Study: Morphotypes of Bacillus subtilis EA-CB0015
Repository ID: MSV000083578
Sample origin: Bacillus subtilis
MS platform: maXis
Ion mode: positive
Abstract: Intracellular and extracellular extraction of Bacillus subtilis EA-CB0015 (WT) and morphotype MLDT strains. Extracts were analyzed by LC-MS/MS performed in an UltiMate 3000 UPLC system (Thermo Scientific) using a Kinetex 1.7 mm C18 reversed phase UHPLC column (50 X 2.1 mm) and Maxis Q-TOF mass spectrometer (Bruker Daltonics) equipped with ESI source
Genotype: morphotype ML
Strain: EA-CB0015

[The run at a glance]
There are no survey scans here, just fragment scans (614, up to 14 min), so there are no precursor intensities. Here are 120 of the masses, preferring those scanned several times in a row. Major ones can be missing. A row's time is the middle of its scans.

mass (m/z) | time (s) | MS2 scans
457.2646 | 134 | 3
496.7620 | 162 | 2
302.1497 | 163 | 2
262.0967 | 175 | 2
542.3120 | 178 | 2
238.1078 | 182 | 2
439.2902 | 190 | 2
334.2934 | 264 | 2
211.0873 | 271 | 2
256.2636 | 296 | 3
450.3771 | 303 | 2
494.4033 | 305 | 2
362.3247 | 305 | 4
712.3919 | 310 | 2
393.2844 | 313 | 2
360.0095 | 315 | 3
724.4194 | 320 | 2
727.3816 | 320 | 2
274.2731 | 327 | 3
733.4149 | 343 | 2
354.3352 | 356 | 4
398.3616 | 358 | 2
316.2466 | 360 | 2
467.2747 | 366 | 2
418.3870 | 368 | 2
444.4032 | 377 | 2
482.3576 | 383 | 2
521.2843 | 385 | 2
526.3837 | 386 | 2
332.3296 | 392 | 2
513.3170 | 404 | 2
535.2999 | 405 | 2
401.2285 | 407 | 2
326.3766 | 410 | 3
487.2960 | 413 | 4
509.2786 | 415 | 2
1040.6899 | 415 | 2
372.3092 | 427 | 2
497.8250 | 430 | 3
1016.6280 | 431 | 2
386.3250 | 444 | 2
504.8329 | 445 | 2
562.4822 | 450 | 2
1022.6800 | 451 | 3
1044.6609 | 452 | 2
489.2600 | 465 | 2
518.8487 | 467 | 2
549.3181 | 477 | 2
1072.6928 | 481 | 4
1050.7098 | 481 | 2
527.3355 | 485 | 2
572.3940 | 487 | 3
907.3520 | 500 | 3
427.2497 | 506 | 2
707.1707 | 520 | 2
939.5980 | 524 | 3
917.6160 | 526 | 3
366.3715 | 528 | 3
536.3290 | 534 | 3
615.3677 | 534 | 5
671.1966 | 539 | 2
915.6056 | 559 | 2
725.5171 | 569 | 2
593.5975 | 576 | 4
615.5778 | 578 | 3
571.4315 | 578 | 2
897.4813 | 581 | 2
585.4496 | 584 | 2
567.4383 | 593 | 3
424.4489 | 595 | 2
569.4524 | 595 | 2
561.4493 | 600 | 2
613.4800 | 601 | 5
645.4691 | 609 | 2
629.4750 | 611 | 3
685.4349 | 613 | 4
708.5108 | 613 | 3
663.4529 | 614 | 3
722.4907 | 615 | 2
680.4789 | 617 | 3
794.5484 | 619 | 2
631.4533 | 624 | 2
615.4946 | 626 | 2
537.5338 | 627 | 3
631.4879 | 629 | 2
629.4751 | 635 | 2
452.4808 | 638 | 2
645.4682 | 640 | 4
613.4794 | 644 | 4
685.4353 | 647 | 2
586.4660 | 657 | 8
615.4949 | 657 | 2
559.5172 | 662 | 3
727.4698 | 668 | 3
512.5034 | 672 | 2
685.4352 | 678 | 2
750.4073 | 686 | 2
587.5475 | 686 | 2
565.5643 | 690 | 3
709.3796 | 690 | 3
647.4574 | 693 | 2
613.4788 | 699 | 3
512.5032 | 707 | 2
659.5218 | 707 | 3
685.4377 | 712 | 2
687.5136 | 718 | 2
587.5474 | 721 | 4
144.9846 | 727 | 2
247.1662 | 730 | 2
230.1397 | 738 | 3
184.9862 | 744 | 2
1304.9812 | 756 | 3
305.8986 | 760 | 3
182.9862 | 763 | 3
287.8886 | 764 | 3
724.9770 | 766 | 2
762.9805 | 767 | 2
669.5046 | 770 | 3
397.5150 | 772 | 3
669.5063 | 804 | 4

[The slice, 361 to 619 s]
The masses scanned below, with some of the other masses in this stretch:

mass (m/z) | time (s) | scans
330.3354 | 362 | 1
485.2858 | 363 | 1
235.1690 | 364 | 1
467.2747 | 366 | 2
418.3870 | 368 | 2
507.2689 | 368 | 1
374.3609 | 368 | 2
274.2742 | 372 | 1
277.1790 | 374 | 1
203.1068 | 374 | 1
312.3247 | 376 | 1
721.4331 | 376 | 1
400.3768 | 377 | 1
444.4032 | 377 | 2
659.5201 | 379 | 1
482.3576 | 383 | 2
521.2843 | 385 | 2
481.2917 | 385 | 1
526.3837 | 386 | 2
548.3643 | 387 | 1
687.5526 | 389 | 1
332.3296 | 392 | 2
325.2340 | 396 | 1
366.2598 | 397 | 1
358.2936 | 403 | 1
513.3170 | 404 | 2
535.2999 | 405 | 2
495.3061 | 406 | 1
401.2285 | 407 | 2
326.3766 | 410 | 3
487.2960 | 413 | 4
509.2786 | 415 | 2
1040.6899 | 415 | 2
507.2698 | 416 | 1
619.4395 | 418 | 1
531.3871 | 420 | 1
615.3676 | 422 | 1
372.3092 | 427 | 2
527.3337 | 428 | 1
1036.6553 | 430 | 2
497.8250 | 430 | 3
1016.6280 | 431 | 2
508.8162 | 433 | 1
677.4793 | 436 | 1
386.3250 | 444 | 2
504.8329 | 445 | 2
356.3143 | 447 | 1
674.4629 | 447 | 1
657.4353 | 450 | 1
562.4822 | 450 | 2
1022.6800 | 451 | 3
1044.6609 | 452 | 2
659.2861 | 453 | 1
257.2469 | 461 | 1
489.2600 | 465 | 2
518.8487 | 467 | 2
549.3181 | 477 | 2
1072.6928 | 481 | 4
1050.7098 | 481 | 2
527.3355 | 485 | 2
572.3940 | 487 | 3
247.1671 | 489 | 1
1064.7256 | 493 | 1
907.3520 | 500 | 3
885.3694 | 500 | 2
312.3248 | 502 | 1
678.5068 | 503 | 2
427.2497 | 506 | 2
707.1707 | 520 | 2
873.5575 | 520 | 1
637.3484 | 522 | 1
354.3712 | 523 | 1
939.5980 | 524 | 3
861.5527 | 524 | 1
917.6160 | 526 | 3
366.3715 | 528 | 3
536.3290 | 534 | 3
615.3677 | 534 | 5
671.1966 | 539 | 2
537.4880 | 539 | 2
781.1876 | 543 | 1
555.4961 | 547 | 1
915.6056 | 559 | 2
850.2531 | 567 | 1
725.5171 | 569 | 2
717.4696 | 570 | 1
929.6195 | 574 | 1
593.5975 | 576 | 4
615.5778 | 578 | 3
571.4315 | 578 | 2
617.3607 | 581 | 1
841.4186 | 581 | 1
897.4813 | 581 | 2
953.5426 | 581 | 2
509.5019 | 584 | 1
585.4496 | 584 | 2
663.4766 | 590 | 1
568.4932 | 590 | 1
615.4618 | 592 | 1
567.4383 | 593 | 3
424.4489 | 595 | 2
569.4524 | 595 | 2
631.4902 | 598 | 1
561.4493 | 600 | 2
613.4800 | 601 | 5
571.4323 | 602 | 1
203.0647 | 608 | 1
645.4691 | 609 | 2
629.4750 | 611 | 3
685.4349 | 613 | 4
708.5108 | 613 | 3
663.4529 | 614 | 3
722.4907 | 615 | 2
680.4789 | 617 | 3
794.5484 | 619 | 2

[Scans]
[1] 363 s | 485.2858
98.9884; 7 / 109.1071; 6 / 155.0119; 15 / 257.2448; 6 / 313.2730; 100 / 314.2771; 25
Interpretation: Likely the lipid LPG 16:0 (C22H45O9P, [M+H]+). A better scan would help confirm this.
Annotated peaks:
  m/z 313.2730 C19H37O3+

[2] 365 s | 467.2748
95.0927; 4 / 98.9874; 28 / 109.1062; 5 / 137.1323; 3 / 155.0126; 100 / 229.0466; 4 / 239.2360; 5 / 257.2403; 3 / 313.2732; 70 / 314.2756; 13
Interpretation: Elutes with scan 1, and the two masses fit one molecule, C22H45O9P, as [M+H]+ there and [M+H-H2O]+ here. The ion is then C22H44O8P+.
Annotated peaks:
  m/z 229.0466 C6H14O7P+
  m/z 239.2360 C16H31O+
  m/z 313.2732 C19H37O3+

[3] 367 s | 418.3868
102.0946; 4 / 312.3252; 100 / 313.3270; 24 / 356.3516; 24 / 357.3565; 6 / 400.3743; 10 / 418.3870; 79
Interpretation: Tentatively CCCCCCCCCCCCCCCCN(CCOCCO)CCOCCO or a related isomer (C24H51NO4, [M+H]+).
Annotated peaks:
  m/z 312.3252 C20H42NO+
  m/z 356.3516 C22H46NO2+ (loss of C2H6O2)
  m/z 418.3870 C24H52NO4+ precursor

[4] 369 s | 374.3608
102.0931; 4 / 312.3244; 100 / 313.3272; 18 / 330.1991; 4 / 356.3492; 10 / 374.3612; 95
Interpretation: Likely 2-[hexadecyl-[2-(2-hydroxyethoxy)ethyl]amino]ethanol, CCCCCCCCCCCCCCCCN(CCO)CCOCCO or a close isomer (C22H47NO3, [M+H]+). Class: Organonitrogen compounds.
Annotated peaks:
  m/z 312.3244 C20H42NO+ (loss of C2H6O2)
  m/z 374.3612 C22H48NO3+ precursor

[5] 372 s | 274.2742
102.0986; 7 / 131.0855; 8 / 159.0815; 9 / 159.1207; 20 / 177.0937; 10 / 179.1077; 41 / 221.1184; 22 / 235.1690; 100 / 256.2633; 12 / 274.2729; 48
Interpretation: Tentative composition C16H36NO2+. Some main peaks are unassigned, so the spectrum may be mixed.

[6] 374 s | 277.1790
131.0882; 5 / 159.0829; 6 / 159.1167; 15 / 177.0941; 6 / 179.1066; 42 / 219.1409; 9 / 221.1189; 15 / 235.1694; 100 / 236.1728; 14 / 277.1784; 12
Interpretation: The ion is C17H25O3+.
Annotated peaks:
  m/z 159.1167 C12H15+
  m/z 179.1066 C11H15O2+ (loss of C6H10O)
  m/z 221.1189 C13H17O3+ (loss of C4H8)
  m/z 235.1694 C15H23O2+ (loss of C2H2O)
  m/z 277.1784 C17H25O3+ precursor
Structure candidates for C17H24O3 [M+H]+, most likely first:
  (3,6-ditert-butyl-2-formylphenyl) acetate, CC(=O)Oc1c(C(C)(C)C)ccc(C(C)(C)C)c1C=O (9%)
  (2,6-ditert-butyl-4-formylphenyl) acetate, CC(=O)Oc1c(C(C)(C)C)cc(C=O)cc1C(C)(C)C (4%)
  CC(=O)OC=C1C=C(C(C)(C)C)C(=O)C(C(C)(C)C)=C1 (3%)
  not listed (84%)

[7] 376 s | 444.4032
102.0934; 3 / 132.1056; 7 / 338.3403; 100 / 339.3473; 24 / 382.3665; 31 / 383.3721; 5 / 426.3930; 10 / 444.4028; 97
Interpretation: Tentatively CCCCCCCCC=CCCCCCCCCN(CCOCCO)CCOCCO or a related isomer (C26H53NO4, [M+H]+).
Annotated peaks:
  m/z 338.3403 C22H44NO+
  m/z 382.3665 C24H48NO2+ (loss of C2H6O2)
  m/z 426.3930 C26H52NO3+ (loss of H2O)
  m/z 444.4028 C26H54NO4+ precursor

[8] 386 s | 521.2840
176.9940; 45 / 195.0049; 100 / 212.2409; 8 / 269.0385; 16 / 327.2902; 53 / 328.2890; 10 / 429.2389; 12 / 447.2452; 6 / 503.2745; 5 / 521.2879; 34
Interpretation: Tentatively the lipid LPG 17:0 (C23H47O9P, [M+Na]+). This ion alone may not settle the call.
Annotated peaks:
  m/z 327.2902 C20H39O3+
  m/z 503.2745 C23H45NaO8P+ (loss of H2O)
  m/z 521.2879 C23H47NaO9P+ precursor

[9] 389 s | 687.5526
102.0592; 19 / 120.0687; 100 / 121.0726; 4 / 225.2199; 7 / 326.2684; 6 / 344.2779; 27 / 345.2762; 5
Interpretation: Tentatively Ser-C16:0, CCCCCCCCCCCCCCCC(=O)NC(CO)C(=O)O or a related isomer (C19H37NO4, [2M+H]+). This ion alone may not settle the call.
Annotated peaks:
  m/z 225.2199 C15H29O+
  m/z 326.2684 C19H36NO3+
  m/z 344.2779 C19H38NO4+
  m/z 345.2762 C18H37N2O4+

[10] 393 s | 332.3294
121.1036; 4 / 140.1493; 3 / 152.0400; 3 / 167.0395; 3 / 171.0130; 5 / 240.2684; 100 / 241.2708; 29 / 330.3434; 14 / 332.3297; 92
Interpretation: Likely Benzyl-dimethyl-tetradecylammonium, CCCCCCCCCCCCCC[N+](C)(C)Cc1ccccc1 or a close isomer (C23H42N, [M]+). Class: Benzene and substituted derivatives. A better scan would help confirm this.
Annotated peaks:
  m/z 240.2684 C16H34N+ (loss of C7H8)
  m/z 332.3297 C23H42N+ precursor

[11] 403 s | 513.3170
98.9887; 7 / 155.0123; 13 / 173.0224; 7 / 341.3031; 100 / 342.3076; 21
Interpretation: Likely the lipid LPG 18:0 (C24H49O9P, [M+H]+).
Annotated peaks:
  m/z 341.3031 C21H41O3+

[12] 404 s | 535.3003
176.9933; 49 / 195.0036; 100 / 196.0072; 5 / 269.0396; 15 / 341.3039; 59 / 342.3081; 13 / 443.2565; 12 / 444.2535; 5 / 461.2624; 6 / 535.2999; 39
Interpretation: Appears at about the same time as scan 11, and the two masses fit one molecule, C24H49O9P, as [M+H]+ there and [M+Na]+ here. Likely the lipid LPG 18:0 (C24H49O9P, [M+Na]+).
Annotated peaks:
  m/z 176.9933 C3H7NaO5P+
  m/z 195.0036 C3H9NaO6P+
  m/z 341.3039 C21H41O3+
  m/z 461.2624 C21H43NaO7P+ (loss of C3H6O2)
  m/z 535.2999 C24H49NaO9P+ precursor

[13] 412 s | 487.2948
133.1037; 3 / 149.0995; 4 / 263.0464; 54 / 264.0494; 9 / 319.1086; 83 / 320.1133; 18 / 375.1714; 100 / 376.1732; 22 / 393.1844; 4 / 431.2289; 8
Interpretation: Tentatively CC(C)(C)c1cc2c(c(C(C)(C)C)c1)OP(=O)(O)Oc1c(cc(C(C)(C)C)cc1C(C)(C)C)C2 (C29H43O4P, [M+H]+). Class: Organic phosphoric acids and derivatives.
Annotated peaks:
  m/z 263.0464 C13H12O4P+
  m/z 319.1086 C17H20O4P+
  m/z 375.1714 C21H28O4P+
Structure candidates for C29H43O4P [M+H]+, most likely first:
  CC(C)(C)c1cc2c(c(C(C)(C)C)c1)OP(=O)(O)Oc1c(cc(C(C)(C)C)cc1C(C)(C)C)C2 (58%)
  not listed (42%)

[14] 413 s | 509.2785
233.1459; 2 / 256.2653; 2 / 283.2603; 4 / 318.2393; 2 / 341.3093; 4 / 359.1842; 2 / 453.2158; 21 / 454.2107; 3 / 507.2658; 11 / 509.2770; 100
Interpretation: Comes out with scan 13, and the two masses fit one molecule, C29H43O4P, as [M+H]+ there and [M+Na]+ here. That would make the ion C29H43NaO4P+.

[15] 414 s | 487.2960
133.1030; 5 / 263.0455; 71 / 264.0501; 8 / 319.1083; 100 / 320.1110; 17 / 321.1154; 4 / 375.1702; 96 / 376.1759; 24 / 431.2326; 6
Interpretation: Tentatively CC(C)(C)c1cc2c(c(C(C)(C)C)c1)OP(=O)(O)Oc1c(cc(C(C)(C)C)cc1C(C)(C)C)C2 (C29H43O4P, [M+H]+). Class: Organic phosphoric acids and derivatives.
Annotated peaks:
  m/z 133.1030 C10H13+
  m/z 263.0455 C13H12O4P+
  m/z 319.1083 C17H20O4P+
  m/z 375.1702 C21H28O4P+
  m/z 431.2326 C25H36O4P+ (loss of C4H8)
Structure candidates for C29H43O4P [M+H]+, most likely first:
  CC(C)(C)c1cc2c(c(C(C)(C)C)c1)OP(=O)(O)Oc1c(cc(C(C)(C)C)cc1C(C)(C)C)C2 (52%)
  CC(C)(C)c1ccc2c(C(C)(C)C)c1Cc1c(C(C)(C)C)ccc(c1C(C)(C)C)OP(=O)(O)O2 (4%)
  COP1(=O)Oc2c(cc(C(C)(C)C)cc2C(C)(C)C)-c2cc(C(C)(C)C)cc(C(C)(C)C)c2O1 (4%)
  CC(C)(C)c1cc2c(c(C(C)(C)C)c1)Cc1c(cc(C(C)(C)C)cc1C(C)(C)C)OP(=O)(O)O2 (4%)
  not listed (36%)

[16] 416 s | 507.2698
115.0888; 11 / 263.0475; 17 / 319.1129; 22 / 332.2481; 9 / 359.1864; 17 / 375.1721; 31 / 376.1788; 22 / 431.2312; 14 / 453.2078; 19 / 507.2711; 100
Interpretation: Tentative composition C29H40NaO6+. This ion alone may not settle the call.

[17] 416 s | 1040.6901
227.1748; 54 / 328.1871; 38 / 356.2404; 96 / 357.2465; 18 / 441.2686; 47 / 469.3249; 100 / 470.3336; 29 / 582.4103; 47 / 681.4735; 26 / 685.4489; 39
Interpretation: Tentatively CC(C)CCCCCCCCC(O)CC(=O)NC(CCC(=O)O)C(=O)NC(CC(C)C)C(=O)NC(CC(C)C)C(=O)NC(C(=O)NC(CC(=O)O)C(=O)NC(CC(C)C)C(=O)NC(CC(C)C)C(=O)O)C(C)C or a related isomer (C52H93N7O14, [M+H]+). Class: Carboxylic acids and derivatives.
Structure candidates for C52H93N7O14 [M+H]+, most likely first:
  CC(C)CCCCCCCCC(O)CC(=O)NC(CCC(=O)O)C(=O)NC(CC(C)C)C(=O)NC(CC(C)C)C(=O)NC(C(=O)NC(CC(=O)O)C(=O)NC(CC(C)C)C(=O)NC(CC(C)C)C(=O)O)C(C)C (10%)
  Gageostatin A, CCC(C)CCCCCCCC(O)CC(=O)NC(CCC(=O)O)C(=O)NC(CC(C)C)C(=O)NC(CC(C)C)C(=O)NC(C(=O)NC(CC(=O)O)C(=O)NC(CC(C)C)C(=O)NC(CC(C)C)C(=O)O)C(C)C (8%)
  CCCCCCCCCCCC(O)CC(=O)NC(CCC(=O)O)C(=O)NC(CC(C)C)C(=O)NC(CC(C)C)C(=O)NC(C(=O)NC(CC(=O)O)C(=O)NC(CC(C)C)C(=O)NC(CC(C)C)C(=O)O)C(C)C (7%)
  not listed (75%)

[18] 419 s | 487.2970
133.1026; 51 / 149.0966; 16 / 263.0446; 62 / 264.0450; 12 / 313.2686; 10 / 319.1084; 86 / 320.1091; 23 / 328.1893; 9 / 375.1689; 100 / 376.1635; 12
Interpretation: Tentative composition C29H44O4P+. A better scan would help confirm this.

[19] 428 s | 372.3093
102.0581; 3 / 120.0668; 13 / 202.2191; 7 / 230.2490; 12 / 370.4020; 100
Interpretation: Tentative composition C21H42NO4+. Some main peaks are unassigned, so the spectrum may be mixed.

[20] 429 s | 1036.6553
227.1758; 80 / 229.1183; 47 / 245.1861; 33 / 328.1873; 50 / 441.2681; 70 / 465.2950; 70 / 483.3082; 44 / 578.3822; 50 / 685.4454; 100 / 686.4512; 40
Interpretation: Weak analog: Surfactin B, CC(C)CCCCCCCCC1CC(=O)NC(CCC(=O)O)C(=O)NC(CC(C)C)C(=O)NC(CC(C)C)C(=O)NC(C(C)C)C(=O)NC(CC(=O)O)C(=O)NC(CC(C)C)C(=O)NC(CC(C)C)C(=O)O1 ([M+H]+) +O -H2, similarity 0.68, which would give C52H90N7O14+.

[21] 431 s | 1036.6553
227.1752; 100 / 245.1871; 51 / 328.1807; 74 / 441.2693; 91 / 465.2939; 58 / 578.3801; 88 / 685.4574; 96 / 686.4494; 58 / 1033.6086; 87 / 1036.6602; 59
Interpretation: Not annotated.

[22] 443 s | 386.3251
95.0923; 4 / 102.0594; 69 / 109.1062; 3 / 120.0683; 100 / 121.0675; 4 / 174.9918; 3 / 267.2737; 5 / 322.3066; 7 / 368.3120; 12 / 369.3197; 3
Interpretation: The ion is C22H44NO4+. Some main peaks are unassigned, so the spectrum may be mixed.

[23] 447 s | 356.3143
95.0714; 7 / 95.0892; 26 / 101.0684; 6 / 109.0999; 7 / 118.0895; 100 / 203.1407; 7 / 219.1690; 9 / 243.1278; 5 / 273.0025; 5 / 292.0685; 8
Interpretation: The ion is C21H42NO3+. Some main peaks are unassigned, so the spectrum may be mixed.

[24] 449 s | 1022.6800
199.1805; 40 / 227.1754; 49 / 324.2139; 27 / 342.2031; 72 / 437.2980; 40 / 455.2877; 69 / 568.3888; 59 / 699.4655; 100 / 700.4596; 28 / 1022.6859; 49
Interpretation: Tentatively [Leu4]Surfactin, CC(C)CCCCCCCC1CC(=O)NC(CCC(=O)O)C(=O)NC(CC(C)C)C(=O)NC(CC(C)C)C(=O)NC(CC(C)C)C(=O)NC(CC(=O)O)C(=O)NC(CC(C)C)C(=O)NC(CC(C)C)C(=O)O1 or a related isomer (C52H91N7O13, [M+H]+). Class: Peptidomimetics.
Annotated peaks:
  m/z 199.1805 C11H23N2O+
  m/z 227.1754 C12H23N2O2+
  m/z 1022.6859 C52H92N7O13+ precursor

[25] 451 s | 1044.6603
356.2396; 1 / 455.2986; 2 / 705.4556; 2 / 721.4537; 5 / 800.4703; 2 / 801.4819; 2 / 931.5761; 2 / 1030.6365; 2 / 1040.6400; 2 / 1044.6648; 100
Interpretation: Comes out with scan 24, and together they fit one molecule, C52H91N7O13, as [M+H]+ there and [M+Na]+ here. Going by this scan only: Likely Surfactin B, CC(C)CCCCCCCCC1CC(=O)NC(CCC(=O)O)C(=O)NC(CC(C)C)C(=O)NC(CC(C)C)C(=O)NC(C(C)C)C(=O)NC(CC(=O)O)C(=O)NC(CC(C)C)C(=O)NC(CC(C)C)C(=O)O1 or a close isomer (C52H91N7O13, [M+Na]+). A better scan would help confirm this.
Annotated peaks:
  m/z 1030.6365 C51H89N7NaO13+ (loss of CH2)
  m/z 1044.6648 C52H91N7NaO13+ precursor
Structure candidates for C52H91N7O13 [M+Na]+, most likely first:
  Surfactin B, CC(C)CCCCCCCCC1CC(=O)NC(CCC(=O)O)C(=O)NC(CC(C)C)C(=O)NC(CC(C)C)C(=O)NC(C(C)C)C(=O)NC(CC(=O)O)C(=O)NC(CC(C)C)C(=O)NC(CC(C)C)C(=O)O1 (36%)
  Surfactin, CCCCCCCCCCCC1CC(=O)NC(CCC(=O)O)C(=O)NC(CC(C)C)C(=O)NC(CC(C)C)C(=O)NC(C(C)C)C(=O)NC(CC(=O)O)C(=O)NC(CC(C)C)C(=O)NC(CC(C)C)C(=O)O1 (5%)
  not listed (59%)

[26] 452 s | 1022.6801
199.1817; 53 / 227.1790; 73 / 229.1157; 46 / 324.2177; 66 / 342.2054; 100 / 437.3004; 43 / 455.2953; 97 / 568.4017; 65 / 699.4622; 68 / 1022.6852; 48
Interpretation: Appears at about the same time as scan 25, and the two masses fit one molecule, C52H91N7O13, as [M+Na]+ there and [M+H]+ here. Going by this scan only: Tentatively [Leu4]Surfactin, CC(C)CCCCCCCC1CC(=O)NC(CCC(=O)O)C(=O)NC(CC(C)C)C(=O)NC(CC(C)C)C(=O)NC(CC(C)C)C(=O)NC(CC(=O)O)C(=O)NC(CC(C)C)C(=O)NC(CC(C)C)C(=O)O1 or a related isomer (C52H91N7O13, [M+H]+). Class: Peptidomimetics.
Annotated peaks:
  m/z 199.1817 C11H23N2O+
  m/z 227.1790 C17H23+
  m/z 229.1157 C5H17N4O6+
  m/z 1022.6852 C52H92N7O13+ precursor

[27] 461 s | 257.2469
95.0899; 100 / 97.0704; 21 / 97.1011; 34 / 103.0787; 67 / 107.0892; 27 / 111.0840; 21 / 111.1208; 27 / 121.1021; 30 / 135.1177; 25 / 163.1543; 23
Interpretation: The ion is C16H33O2+. Some main peaks are unassigned, so the spectrum may be mixed.

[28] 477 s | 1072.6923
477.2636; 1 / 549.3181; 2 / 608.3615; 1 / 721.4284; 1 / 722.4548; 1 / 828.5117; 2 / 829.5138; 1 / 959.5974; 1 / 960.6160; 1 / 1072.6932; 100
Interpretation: Ion C54H95N7NaO13+, likely [M+Na]+ of C54H95N7O13; structure open. This ion alone may not settle the call.

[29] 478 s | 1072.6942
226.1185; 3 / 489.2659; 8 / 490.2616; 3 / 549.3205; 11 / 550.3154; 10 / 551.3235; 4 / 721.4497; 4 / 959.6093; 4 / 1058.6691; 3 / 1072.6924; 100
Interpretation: Ion C54H95N7NaO13+, likely [M+Na]+ of C54H95N7O13; structure open. This ion alone may not settle the call.
Annotated peaks:
  m/z 1058.6691 C53H93N7NaO13+ (loss of CH2)
  m/z 1072.6924 C54H95N7NaO13+ precursor

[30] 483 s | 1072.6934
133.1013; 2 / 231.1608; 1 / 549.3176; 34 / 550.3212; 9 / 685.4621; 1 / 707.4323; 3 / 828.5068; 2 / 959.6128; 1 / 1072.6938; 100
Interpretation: Tentative composition C54H95N7NaO13+.

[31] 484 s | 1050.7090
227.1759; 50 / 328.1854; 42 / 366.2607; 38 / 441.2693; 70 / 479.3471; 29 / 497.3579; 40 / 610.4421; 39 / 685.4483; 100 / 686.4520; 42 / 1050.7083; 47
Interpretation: Appears at about the same time as scan 28, and together they fit one molecule, C54H95N7O13, as [M+Na]+ there and [M+H]+ here. [M+H]+ of C54H95N7O13: Surfactin D, CC(C)CCCCCCCCCCC1CC(=O)NC(CCC(=O)O)C(=O)NC(CC(C)C)C(=O)NC(CC(C)C)C(=O)NC(C(C)C)C(=O)NC(CC(=O)O)C(=O)NC(CC(C)C)C(=O)NC(CC(C)C)C(=O)O1, or an isomer much like it. Class: Peptidomimetics.
Annotated peaks:
  m/z 227.1759 C12H23N2O2+
  m/z 1050.7083 C54H96N7O13+ precursor
Structure candidates for C54H95N7O13 [M+H]+, most likely first:
  Surfactin D, CC(C)CCCCCCCCCCC1CC(=O)NC(CCC(=O)O)C(=O)NC(CC(C)C)C(=O)NC(CC(C)C)C(=O)NC(C(C)C)C(=O)NC(CC(=O)O)C(=O)NC(CC(C)C)C(=O)NC(CC(C)C)C(=O)O1 (5%)
  CCCCCCCCCCCCCC1CC(=O)NC(CCC(=O)O)C(=O)NC(CC(C)C)C(=O)NC(CC(C)C)C(=O)NC(C(C)C)C(=O)NC(CC(=O)O)C(=O)NC(CC(C)C)C(=O)NC(CC(C)C)C(=O)O1 (in silico) (4%)
  CCCC1NC(=O)C(CCC(=O)O)NC(=O)CC(CCCCCCCCCCCC(C)C)OC(=O)C(C(C)C)NC(=O)C(CC(C)C)NC(=O)C(CC(=O)O)NC(=O)C(CC(C)C)NC(=O)C(CC(C)C)NC1=O (4%)
  not listed (87%)

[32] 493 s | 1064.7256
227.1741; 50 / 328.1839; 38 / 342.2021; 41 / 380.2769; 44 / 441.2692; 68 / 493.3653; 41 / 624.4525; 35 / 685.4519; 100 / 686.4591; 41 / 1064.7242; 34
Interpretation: Ion C55H98N7O13+, likely [M+H]+ of C55H97N7O13; structure open. Class: Peptidomimetics.

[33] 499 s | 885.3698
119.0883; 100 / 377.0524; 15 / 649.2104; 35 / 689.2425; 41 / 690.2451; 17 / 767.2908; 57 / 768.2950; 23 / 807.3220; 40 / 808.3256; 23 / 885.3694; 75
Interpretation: Tentative composition C53H59O8P2+.
Annotated peaks:
  m/z 807.3220 C47H53O8P2+ (loss of C6H6)
  m/z 885.3694 C53H59O8P2+ precursor

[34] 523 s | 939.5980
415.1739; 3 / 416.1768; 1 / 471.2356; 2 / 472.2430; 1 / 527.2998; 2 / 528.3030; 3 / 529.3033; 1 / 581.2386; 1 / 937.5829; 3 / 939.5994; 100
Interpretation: Tentative composition C56H84NaO10+. This ion alone may not settle the call.

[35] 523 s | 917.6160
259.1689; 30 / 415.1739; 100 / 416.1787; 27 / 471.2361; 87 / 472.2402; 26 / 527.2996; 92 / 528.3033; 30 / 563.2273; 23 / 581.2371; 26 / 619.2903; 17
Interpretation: [M+H]+ of C56H84O10, probably CC(C)(C)c1cc(CCC(=O)OCC(CO)(COC(=O)CCc2cc(C(C)(C)C)c(O)c(C(C)(C)C)c2)COC(=O)CCc2cc(C(C)(C)C)c(O)c(C(C)(C)C)c2)cc(C(C)(C)C)c1O.
Annotated peaks:
  m/z 259.1689 C17H23O2+
  m/z 527.2996 C31H43O7+
  m/z 563.2273 C32H35O9+
  m/z 581.2371 C32H37O10+
  m/z 619.2903 C36H43O9+
Structure candidates for C56H84O10 [M+H]+, most likely first:
  CC(C)(C)c1cc(CCC(=O)OCC(CO)(COC(=O)CCc2cc(C(C)(C)C)c(O)c(C(C)(C)C)c2)COC(=O)CCc2cc(C(C)(C)C)c(O)c(C(C)(C)C)c2)cc(C(C)(C)C)c1O (72%)
  not listed (28%)

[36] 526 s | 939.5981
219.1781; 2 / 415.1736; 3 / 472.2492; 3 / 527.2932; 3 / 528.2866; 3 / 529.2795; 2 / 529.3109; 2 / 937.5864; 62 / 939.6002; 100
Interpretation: Elutes with scan 35, and together they fit one molecule, C56H84O10, as [M+H]+ there and [M+Na]+ here. So this ion is probably C56H84NaO10+.

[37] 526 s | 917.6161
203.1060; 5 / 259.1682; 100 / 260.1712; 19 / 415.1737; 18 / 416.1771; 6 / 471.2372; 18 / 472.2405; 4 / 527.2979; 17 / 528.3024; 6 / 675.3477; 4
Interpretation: Tentatively CC(C)(C)c1cc(CCC(=O)OCC(CO)(COC(=O)CCc2cc(C(C)(C)C)c(O)c(C(C)(C)C)c2)COC(=O)CCc2cc(C(C)(C)C)c(O)c(C(C)(C)C)c2)cc(C(C)(C)C)c1O (C56H84O10, [M+H]+). A better scan would help confirm this.
Annotated peaks:
  m/z 203.1060 C13H15O2+
  m/z 259.1682 C17H23O2+
  m/z 527.2979 C31H43O7+
Structure candidates for C56H84O10 [M+H]+, most likely first:
  CC(C)(C)c1cc(CCC(=O)OCC(CO)(COC(=O)CCc2cc(C(C)(C)C)c(O)c(C(C)(C)C)c2)COC(=O)CCc2cc(C(C)(C)C)c(O)c(C(C)(C)C)c2)cc(C(C)(C)C)c1O (68%)
  not listed (32%)

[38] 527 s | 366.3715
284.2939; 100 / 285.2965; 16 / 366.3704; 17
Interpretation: Tentatively N-cyclohexyloctadecanamide, CCCCCCCCCCCCCCCCCC(=O)NC1CCCCC1 or a related isomer (C24H47NO, [M+H]+).
Annotated peaks:
  m/z 284.2939 C18H38NO+ (loss of C6H10)
  m/z 366.3704 C24H48NO+ precursor

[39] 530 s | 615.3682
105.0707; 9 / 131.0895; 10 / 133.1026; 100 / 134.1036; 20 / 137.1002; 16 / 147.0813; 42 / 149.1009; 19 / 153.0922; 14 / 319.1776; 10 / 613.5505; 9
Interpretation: By mass alone: 133.1026 C10H13+, 105.0707 C8H9+.

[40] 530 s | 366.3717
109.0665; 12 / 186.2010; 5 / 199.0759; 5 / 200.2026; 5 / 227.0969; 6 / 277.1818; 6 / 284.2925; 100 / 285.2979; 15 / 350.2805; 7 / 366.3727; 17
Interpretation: The ion is C24H48NO+. A better scan would help confirm this.

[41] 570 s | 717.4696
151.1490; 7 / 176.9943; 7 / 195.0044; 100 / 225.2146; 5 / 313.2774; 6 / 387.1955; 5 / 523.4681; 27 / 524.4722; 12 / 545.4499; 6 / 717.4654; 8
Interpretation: Tentative composition C36H71NaO10P+.
Annotated peaks:
  m/z 151.1490 C11H19+
  m/z 313.2774 C19H37O3+
  m/z 717.4654 C36H71NaO10P+ precursor

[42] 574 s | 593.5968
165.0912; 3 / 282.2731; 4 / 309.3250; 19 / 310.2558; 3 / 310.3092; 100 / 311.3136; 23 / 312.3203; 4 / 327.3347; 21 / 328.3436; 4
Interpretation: Tentative composition C38H77N2O2+. This spectrum alone may not be enough to confirm it.
Annotated peaks:
  m/z 309.3250 C20H41N2+
  m/z 310.3092 C20H40NO+
Structure candidates for C38H76N2O2 [M+H]+, most likely first:
  CCCCCCCCCCCCCCCCCC(=O)NCCNC(=O)CCCCCCCCCCCCCCCCC (39%)
  not listed (61%)

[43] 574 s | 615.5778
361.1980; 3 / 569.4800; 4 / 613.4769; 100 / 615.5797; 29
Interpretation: The ion is C38H76N2NaO2+. This ion alone may not settle the call. Some main peaks are unassigned, so the spectrum may be mixed.

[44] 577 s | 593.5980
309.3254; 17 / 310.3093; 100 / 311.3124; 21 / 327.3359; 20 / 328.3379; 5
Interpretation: Likely CCCCCCCCCCCCCCCCCC(=O)NCCNC(=O)CCCCCCCCCCCCCCCCC or a close isomer (C38H76N2O2, [M+H]+). Class: Fatty Acyls.
Annotated peaks:
  m/z 309.3254 C20H41N2+
  m/z 310.3093 C20H40NO+
  m/z 327.3359 C20H43N2O+

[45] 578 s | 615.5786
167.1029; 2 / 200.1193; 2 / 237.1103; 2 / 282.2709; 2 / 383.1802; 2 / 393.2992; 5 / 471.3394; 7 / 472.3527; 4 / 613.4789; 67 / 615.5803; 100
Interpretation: Appears at about the same time as scan 44, and the two masses fit one molecule, C38H76N2O2, as [M+H]+ there and [M+Na]+ here. So this ion is probably C38H76N2NaO2+.

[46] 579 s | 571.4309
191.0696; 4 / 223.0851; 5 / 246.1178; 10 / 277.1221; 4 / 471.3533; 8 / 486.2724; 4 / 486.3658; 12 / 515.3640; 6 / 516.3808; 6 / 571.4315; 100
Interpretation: Tentative composition C34H60NaO5+. A better scan would help confirm this.

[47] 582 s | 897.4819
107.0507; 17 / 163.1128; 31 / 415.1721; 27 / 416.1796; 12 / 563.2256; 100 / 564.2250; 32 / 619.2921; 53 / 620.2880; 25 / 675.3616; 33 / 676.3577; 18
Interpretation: Tentative composition C53H69O12+.
Annotated peaks:
  m/z 107.0507 C7H7O+
  m/z 163.1128 C11H15O+
  m/z 415.1721 C30H23O2+
  m/z 563.2256 C32H35O9+
  m/z 619.2921 C36H43O9+
Structure candidates for C53H68O12 [M+H]+, most likely first:
  CC(C)(C)c1cc(CCC(=O)OCC(COC(=O)CCc2ccc(O)cc2)(COC(=O)CCc2ccc(O)cc2)COC(=O)CCc2cc(C(C)(C)C)c(O)c(C(C)(C)C)c2)ccc1O (in silico) (14%)
  not listed (86%)

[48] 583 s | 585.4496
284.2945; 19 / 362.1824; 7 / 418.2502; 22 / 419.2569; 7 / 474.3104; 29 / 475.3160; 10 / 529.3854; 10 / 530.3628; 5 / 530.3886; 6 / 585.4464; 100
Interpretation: Tentative composition C35H62NaO5+. This ion alone may not settle the call.

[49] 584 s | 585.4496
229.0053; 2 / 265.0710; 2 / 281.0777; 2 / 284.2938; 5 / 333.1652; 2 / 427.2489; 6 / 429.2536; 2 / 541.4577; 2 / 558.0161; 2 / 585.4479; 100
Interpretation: Tentative composition C35H62NaO5+. This ion alone may not settle the call.

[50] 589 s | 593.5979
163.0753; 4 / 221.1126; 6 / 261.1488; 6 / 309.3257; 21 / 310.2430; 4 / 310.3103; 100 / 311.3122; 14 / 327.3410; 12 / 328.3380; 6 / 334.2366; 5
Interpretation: Tentative composition C38H77N2O2+. This spectrum alone may not be enough to confirm it.
Annotated peaks:
  m/z 309.3257 C20H41N2+
  m/z 310.3103 C20H40NO+
Structure candidates for C38H76N2O2 [M+H]+, most likely first:
  CCCCCCCCCCCCCCCCCC(=O)NCCNC(=O)CCCCCCCCCCCCCCCCC (39%)
  not listed (61%)

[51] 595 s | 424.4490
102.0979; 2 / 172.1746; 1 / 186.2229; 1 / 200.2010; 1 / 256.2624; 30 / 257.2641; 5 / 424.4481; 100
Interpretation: Tentative formulas, best first: C28H58NO+ 0.56. Top candidate: [M+H]+ of C28H57NO.

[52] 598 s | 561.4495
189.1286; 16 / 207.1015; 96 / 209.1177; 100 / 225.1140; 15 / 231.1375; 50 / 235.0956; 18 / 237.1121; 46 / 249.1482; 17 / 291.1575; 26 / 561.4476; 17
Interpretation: Ion C35H61O5+, likely [M+H]+ of C35H60O5; structure open.
Annotated peaks:
  m/z 189.1286 C13H17O+
  m/z 207.1015 C12H15O3+
  m/z 209.1177 C12H17O3+
  m/z 225.1140 C12H17O4+
  m/z 231.1375 C15H19O2+
  m/z 235.0956 C13H15O4+
  m/z 237.1121 C13H17O4+
  m/z 249.1482 C15H21O3+
  m/z 291.1575 C17H23O4+
  m/z 561.4476 C35H61O5+ precursor

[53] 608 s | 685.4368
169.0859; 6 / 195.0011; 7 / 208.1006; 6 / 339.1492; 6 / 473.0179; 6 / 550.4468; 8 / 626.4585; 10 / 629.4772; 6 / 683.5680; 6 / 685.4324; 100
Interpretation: The ion is C42H63NaO4P+. This ion alone may not settle the call.

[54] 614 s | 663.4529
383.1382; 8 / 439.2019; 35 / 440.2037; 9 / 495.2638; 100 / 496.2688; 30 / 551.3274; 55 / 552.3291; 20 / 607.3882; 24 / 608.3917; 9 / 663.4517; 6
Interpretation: C42H63O4P, seen as [M+H]+. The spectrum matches Tris(2,4-di-tert-butylphenyl)phosphate, CC(C)(C)c1ccc(OP(=O)(Oc2ccc(C(C)(C)C)cc2C(C)(C)C)Oc2ccc(C(C)(C)C)cc2C(C)(C)C)c(C(C)(C)C)c1 (MSI level 2). Compound class: Organic acids and derivatives > Organic phosphoric acids and derivatives.
Annotated peaks:
  m/z 383.1382 C22H24O4P+
  m/z 439.2019 C26H32O4P+
  m/z 495.2638 C30H40O4P+
  m/z 551.3274 C34H48O4P+
  m/z 607.3882 C38H56O4P+ (loss of C4H8)
  m/z 663.4517 C42H64O4P+ precursor

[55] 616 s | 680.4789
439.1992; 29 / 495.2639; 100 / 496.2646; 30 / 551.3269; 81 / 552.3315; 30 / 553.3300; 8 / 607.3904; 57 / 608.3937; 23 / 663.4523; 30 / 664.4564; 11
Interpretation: Elutes with scan 54, and together they fit one molecule, C42H63O4P, as [M+H]+ there and [M+NH4]+ here. [M+NH4]+ of C42H63O4P, probably Tris(2,4-di-tert-butylphenyl)phosphate, CC(C)(C)c1ccc(OP(=O)(Oc2ccc(C(C)(C)C)cc2C(C)(C)C)Oc2ccc(C(C)(C)C)cc2C(C)(C)C)c(C(C)(C)C)c1. Class: Organic phosphoric acids and derivatives.
Annotated peaks:
  m/z 495.2639 C30H40O4P+
  m/z 551.3269 C34H48O4P+
  m/z 607.3904 C38H56O4P+ (loss of C4H11N)
  m/z 663.4523 C42H64O4P+ (loss of NH3)
Structure candidates for C42H63O4P [M+NH4]+, most likely first:
  Tris(2,4-di-tert-butylphenyl)phosphate, CC(C)(C)c1ccc(OP(=O)(Oc2ccc(C(C)(C)C)cc2C(C)(C)C)Oc2ccc(C(C)(C)C)cc2C(C)(C)C)c(C(C)(C)C)c1 (80%)
  not listed (20%)

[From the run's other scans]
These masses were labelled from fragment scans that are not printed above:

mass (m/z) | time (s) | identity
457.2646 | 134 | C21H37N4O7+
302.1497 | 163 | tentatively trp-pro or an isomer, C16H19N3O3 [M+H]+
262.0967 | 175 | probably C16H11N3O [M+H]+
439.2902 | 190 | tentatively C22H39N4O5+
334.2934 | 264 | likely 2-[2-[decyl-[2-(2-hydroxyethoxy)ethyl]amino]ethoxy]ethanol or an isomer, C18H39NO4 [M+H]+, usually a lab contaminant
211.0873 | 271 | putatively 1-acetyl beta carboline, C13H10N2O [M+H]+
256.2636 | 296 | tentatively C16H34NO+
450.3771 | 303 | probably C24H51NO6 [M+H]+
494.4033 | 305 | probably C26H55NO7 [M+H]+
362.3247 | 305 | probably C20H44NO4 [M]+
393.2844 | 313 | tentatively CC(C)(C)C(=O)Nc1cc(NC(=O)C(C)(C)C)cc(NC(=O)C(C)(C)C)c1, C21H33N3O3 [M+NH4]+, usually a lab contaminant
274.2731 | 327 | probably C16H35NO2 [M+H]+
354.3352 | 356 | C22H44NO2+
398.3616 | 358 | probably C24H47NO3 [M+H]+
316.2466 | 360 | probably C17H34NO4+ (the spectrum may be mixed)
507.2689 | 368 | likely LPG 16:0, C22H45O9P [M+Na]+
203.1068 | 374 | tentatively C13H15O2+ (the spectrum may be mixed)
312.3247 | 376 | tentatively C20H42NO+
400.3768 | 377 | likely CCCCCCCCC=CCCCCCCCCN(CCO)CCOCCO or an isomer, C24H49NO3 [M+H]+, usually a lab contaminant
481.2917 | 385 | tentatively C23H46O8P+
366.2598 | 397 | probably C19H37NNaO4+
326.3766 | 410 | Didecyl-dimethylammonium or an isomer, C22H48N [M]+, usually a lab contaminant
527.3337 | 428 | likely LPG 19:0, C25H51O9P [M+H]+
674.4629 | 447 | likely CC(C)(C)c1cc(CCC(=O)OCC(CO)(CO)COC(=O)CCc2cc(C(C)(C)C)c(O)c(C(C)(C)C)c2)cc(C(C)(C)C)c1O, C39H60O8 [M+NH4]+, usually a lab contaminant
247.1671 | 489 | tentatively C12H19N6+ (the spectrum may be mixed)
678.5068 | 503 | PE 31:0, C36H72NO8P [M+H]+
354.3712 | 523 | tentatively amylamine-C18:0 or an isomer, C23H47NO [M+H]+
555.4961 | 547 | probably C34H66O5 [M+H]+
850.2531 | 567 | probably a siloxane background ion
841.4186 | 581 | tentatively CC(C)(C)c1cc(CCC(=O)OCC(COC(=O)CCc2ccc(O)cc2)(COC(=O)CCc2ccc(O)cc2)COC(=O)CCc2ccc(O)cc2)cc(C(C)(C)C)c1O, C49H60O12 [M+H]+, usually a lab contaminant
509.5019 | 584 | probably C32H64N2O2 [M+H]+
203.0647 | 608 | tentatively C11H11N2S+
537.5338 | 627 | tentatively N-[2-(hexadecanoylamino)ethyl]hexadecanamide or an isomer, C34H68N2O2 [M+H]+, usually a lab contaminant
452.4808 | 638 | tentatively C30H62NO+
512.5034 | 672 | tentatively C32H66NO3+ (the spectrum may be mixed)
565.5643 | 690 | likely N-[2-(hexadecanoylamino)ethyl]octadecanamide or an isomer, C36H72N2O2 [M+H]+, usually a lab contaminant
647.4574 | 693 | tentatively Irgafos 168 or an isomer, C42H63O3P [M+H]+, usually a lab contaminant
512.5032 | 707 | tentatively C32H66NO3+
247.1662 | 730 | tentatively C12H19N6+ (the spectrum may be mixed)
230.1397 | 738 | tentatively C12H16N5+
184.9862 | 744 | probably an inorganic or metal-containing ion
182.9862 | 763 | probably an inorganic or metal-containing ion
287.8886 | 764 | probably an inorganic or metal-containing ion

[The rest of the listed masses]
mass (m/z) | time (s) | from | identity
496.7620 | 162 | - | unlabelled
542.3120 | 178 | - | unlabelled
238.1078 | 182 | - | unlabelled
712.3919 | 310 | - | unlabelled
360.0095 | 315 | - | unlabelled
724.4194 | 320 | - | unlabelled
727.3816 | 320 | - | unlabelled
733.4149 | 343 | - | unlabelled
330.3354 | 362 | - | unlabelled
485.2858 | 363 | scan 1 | likely LPG 16:0, C22H45O9P [M+H]+
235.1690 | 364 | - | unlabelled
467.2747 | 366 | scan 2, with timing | probably [M+H-H2O]+ of the molecule that gives 485.2858 (likely LPG 16:0)
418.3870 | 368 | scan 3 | tentatively CCCCCCCCCCCCCCCCN(CCOCCO)CCOCCO or an isomer, C24H51NO4 [M+H]+, usually a lab contaminant
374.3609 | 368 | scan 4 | likely 2-[hexadecyl-[2-(2-hydroxyethoxy)ethyl]amino]ethanol or an isomer, C22H47NO3 [M+H]+, usually a lab contaminant
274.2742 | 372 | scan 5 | tentatively C16H36NO2+ (the spectrum may be mixed)
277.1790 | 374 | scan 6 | C17H25O3+
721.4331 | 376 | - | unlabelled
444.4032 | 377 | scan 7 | tentatively CCCCCCCCC=CCCCCCCCCN(CCOCCO)CCOCCO or an isomer, C26H53NO4 [M+H]+, usually a lab contaminant
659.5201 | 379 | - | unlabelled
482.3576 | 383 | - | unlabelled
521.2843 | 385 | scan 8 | tentatively LPG 17:0, C23H47O9P [M+Na]+
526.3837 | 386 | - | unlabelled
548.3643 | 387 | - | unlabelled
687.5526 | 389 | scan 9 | tentatively Ser-C16:0 or an isomer, C19H37NO4 [2M+H]+
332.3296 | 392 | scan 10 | likely Benzyl-dimethyl-tetradecylammonium or an isomer, C23H42N [M]+, usually a lab contaminant
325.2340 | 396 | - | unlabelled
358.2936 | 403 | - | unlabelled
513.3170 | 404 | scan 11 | likely LPG 18:0, C24H49O9P [M+H]+
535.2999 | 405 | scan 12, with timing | probably [M+Na]+ of the molecule that gives 513.3170 (likely LPG 18:0)
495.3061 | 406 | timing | probably [M+H-H2O]+ of the molecule that gives 513.3170 (likely LPG 18:0)
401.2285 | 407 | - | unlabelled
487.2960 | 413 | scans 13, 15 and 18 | tentatively CC(C)(C)c1cc2c(c(C(C)(C)C)c1)OP(=O)(O)Oc1c(cc(C(C)(C)C)cc1C(C)(C)C)C2, C29H43O4P [M+H]+, usually a lab contaminant
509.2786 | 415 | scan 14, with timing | probably [M+Na]+ of the molecule that gives 487.2960 (C29H43O4P), usually a lab contaminant
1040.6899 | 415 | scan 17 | tentatively CC(C)CCCCCCCCC(O)CC(=O)NC(CCC(=O)O)C(=O)NC(CC(C)C)C(=O)NC(CC(C)C)C(=O)NC(C(=O)NC(CC(=O)O)C(=O)NC(CC(C)C)C(=O)NC(CC(C)C)C(=O)O)C(C)C or an isomer, C52H93N7O14 [M+H]+
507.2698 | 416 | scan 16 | tentatively C29H40NaO6+
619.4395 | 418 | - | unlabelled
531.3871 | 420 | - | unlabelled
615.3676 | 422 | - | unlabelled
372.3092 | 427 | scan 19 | tentatively C21H42NO4+ (the spectrum may be mixed)
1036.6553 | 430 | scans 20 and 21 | unlabelled
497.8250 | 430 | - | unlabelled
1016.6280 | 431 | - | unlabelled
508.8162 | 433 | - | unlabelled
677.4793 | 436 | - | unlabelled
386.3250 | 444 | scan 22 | probably C22H44NO4+ (the spectrum may be mixed)
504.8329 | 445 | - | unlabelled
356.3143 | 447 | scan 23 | probably C21H42NO3+ (the spectrum may be mixed)
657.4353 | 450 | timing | probably [M+H]+ of the molecule that gives 674.4629 (C39H60O8), usually a lab contaminant
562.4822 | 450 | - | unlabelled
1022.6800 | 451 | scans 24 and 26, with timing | tentatively [Leu4]Surfactin or an isomer, C52H91N7O13 [M+H]+, though it may just be [M+H]+ of the molecule that gives 1044.6609 (likely Surfactin B or an isomer)
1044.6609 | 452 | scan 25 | likely Surfactin B or an isomer, C52H91N7O13 [M+Na]+
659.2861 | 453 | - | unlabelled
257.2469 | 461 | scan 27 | probably C16H33O2+ (the spectrum may be mixed)
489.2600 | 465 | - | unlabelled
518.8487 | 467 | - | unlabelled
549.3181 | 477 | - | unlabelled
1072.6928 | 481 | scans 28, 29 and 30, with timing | probably [M+Na]+ of the molecule that gives 1050.7098 (Surfactin D or an isomer)
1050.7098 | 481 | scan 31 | Surfactin D or an isomer, C54H95N7O13 [M+H]+
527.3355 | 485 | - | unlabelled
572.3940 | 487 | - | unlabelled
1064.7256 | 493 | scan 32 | probably C55H97N7O13 [M+H]+
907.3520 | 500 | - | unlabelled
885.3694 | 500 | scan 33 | tentatively C53H59O8P2+
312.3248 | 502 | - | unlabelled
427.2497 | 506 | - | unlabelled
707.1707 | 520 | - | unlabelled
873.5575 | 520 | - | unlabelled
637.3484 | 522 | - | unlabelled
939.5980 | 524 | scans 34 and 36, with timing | probably [M+Na]+ of the molecule that gives 917.6160 (C56H84O10), usually a lab contaminant
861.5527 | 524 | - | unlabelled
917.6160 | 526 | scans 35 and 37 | likely CC(C)(C)c1cc(CCC(=O)OCC(CO)(COC(=O)CCc2cc(C(C)(C)C)c(O)c(C(C)(C)C)c2)COC(=O)CCc2cc(C(C)(C)C)c(O)c(C(C)(C)C)c2)cc(C(C)(C)C)c1O, C56H84O10 [M+H]+, usually a lab contaminant
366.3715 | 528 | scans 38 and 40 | tentatively N-cyclohexyloctadecanamide or an isomer, C24H47NO [M+H]+, usually a lab contaminant
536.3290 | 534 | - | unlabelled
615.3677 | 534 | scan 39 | unlabelled
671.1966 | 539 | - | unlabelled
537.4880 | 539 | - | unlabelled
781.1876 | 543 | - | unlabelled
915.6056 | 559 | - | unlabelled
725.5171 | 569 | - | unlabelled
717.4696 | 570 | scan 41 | tentatively C36H71NaO10P+
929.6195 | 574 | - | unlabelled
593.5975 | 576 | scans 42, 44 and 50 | likely CCCCCCCCCCCCCCCCCC(=O)NCCNC(=O)CCCCCCCCCCCCCCCCC or an isomer, C38H76N2O2 [M+H]+, usually a lab contaminant
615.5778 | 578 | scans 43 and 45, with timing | probably [M+Na]+ of the molecule that gives 593.5975 (C38H76N2O2), usually a lab contaminant
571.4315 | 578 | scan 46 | tentatively C34H60NaO5+
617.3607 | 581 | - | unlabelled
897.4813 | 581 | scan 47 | tentatively C53H69O12+
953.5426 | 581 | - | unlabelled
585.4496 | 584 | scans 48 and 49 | tentatively C35H62NaO5+
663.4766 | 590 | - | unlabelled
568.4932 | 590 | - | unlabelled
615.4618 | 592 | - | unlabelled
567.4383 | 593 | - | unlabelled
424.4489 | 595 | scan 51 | unlabelled
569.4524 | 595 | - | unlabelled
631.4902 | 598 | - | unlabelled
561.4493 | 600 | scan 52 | probably C35H60O5 [M+H]+
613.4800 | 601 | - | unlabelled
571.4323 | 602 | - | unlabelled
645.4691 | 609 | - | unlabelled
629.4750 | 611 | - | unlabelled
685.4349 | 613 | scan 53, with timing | probably [M+Na]+ of the molecule that gives 663.4529 (putatively Tris(2,4-di-tert-butylphenyl)phosphate), usually a lab contaminant
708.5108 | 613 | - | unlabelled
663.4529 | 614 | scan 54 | putatively Tris(2,4-di-tert-butylphenyl)phosphate, C42H63O4P [M+H]+, usually a lab contaminant
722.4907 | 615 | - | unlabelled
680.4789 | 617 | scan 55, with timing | probably [M+NH4]+ of the molecule that gives 663.4529 (putatively Tris(2,4-di-tert-butylphenyl)phosphate), usually a lab contaminant
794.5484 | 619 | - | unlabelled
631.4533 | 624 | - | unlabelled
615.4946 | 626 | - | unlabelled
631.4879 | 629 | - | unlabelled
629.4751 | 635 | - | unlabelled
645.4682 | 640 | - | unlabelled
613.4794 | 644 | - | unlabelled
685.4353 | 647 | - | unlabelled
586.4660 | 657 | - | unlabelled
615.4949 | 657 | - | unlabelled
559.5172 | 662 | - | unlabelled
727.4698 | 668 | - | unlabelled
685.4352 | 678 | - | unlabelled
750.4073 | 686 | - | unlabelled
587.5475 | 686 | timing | probably [M+Na]+ of the molecule that gives 565.5643 (likely N-[2-(hexadecanoylamino)ethyl]octadecanamide or an isomer), usually a lab contaminant
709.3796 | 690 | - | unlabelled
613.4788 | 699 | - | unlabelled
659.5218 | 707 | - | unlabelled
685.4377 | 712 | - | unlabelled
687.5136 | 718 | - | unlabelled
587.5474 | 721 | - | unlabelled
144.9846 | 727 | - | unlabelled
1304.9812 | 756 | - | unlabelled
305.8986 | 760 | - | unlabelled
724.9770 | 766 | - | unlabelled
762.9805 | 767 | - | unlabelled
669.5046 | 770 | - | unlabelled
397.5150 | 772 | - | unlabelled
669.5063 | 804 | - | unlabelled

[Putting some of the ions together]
- At 363 s, 2 masses probably come from one molecule, likely LPG 16:0 (C22H45O9P): 485.2858 [M+H]+ and 467.2747 [M+H-H2O]+.
- At 404 s, 3 masses probably come from one molecule, likely LPG 18:0 (C24H49O9P): 513.3170 [M+H]+, 535.2999 [M+Na]+ and 495.3061 [M+H-H2O]+.
- At 413 s, 2 masses probably come from one molecule, tentatively CC(C)(C)c1cc2c(c(C(C)(C)C)c1)OP(=O)(O)Oc1c(cc(C(C)(C)C)cc1C(C)(C)C)C2 (C29H43O4P), usually a lab contaminant: 487.2960 [M+H]+ and 509.2786 [M+Na]+.
- At 447 s, 2 masses probably come from one molecule, likely CC(C)(C)c1cc(CCC(=O)OCC(CO)(CO)COC(=O)CCc2cc(C(C)(C)C)c(O)c(C(C)(C)C)c2)cc(C(C)(C)C)c1O (C39H60O8), usually a lab contaminant: 674.4629 [M+NH4]+ and 657.4353 [M+H]+.
- At 481 s, 2 masses probably come from one molecule, Surfactin D or an isomer (C54H95N7O13): 1050.7098 [M+H]+ and 1072.6928 [M+Na]+.
- At 526 s, 2 masses probably come from one molecule, likely CC(C)(C)c1cc(CCC(=O)OCC(CO)(COC(=O)CCc2cc(C(C)(C)C)c(O)c(C(C)(C)C)c2)COC(=O)CCc2cc(C(C)(C)C)c(O)c(C(C)(C)C)c2)cc(C(C)(C)C)c1O (C56H84O10), usually a lab contaminant: 917.6160 [M+H]+ and 939.5980 [M+Na]+.
- At 576 s, 2 masses probably come from one molecule, likely CCCCCCCCCCCCCCCCCC(=O)NCCNC(=O)CCCCCCCCCCCCCCCCC or an isomer (C38H76N2O2), usually a lab contaminant: 593.5975 [M+H]+ and 615.5778 [M+Na]+.
- At 614 s, 3 masses probably come from one molecule, putatively Tris(2,4-di-tert-butylphenyl)phosphate (C42H63O4P), usually a lab contaminant: 663.4529 [M+H]+, 685.4349 [M+Na]+ and 680.4789 [M+NH4]+.
- At 690 s, 2 masses probably come from one molecule, likely N-[2-(hexadecanoylamino)ethyl]octadecanamide or an isomer (C36H72N2O2), usually a lab contaminant: 565.5643 [M+H]+ and 587.5475 [M+Na]+.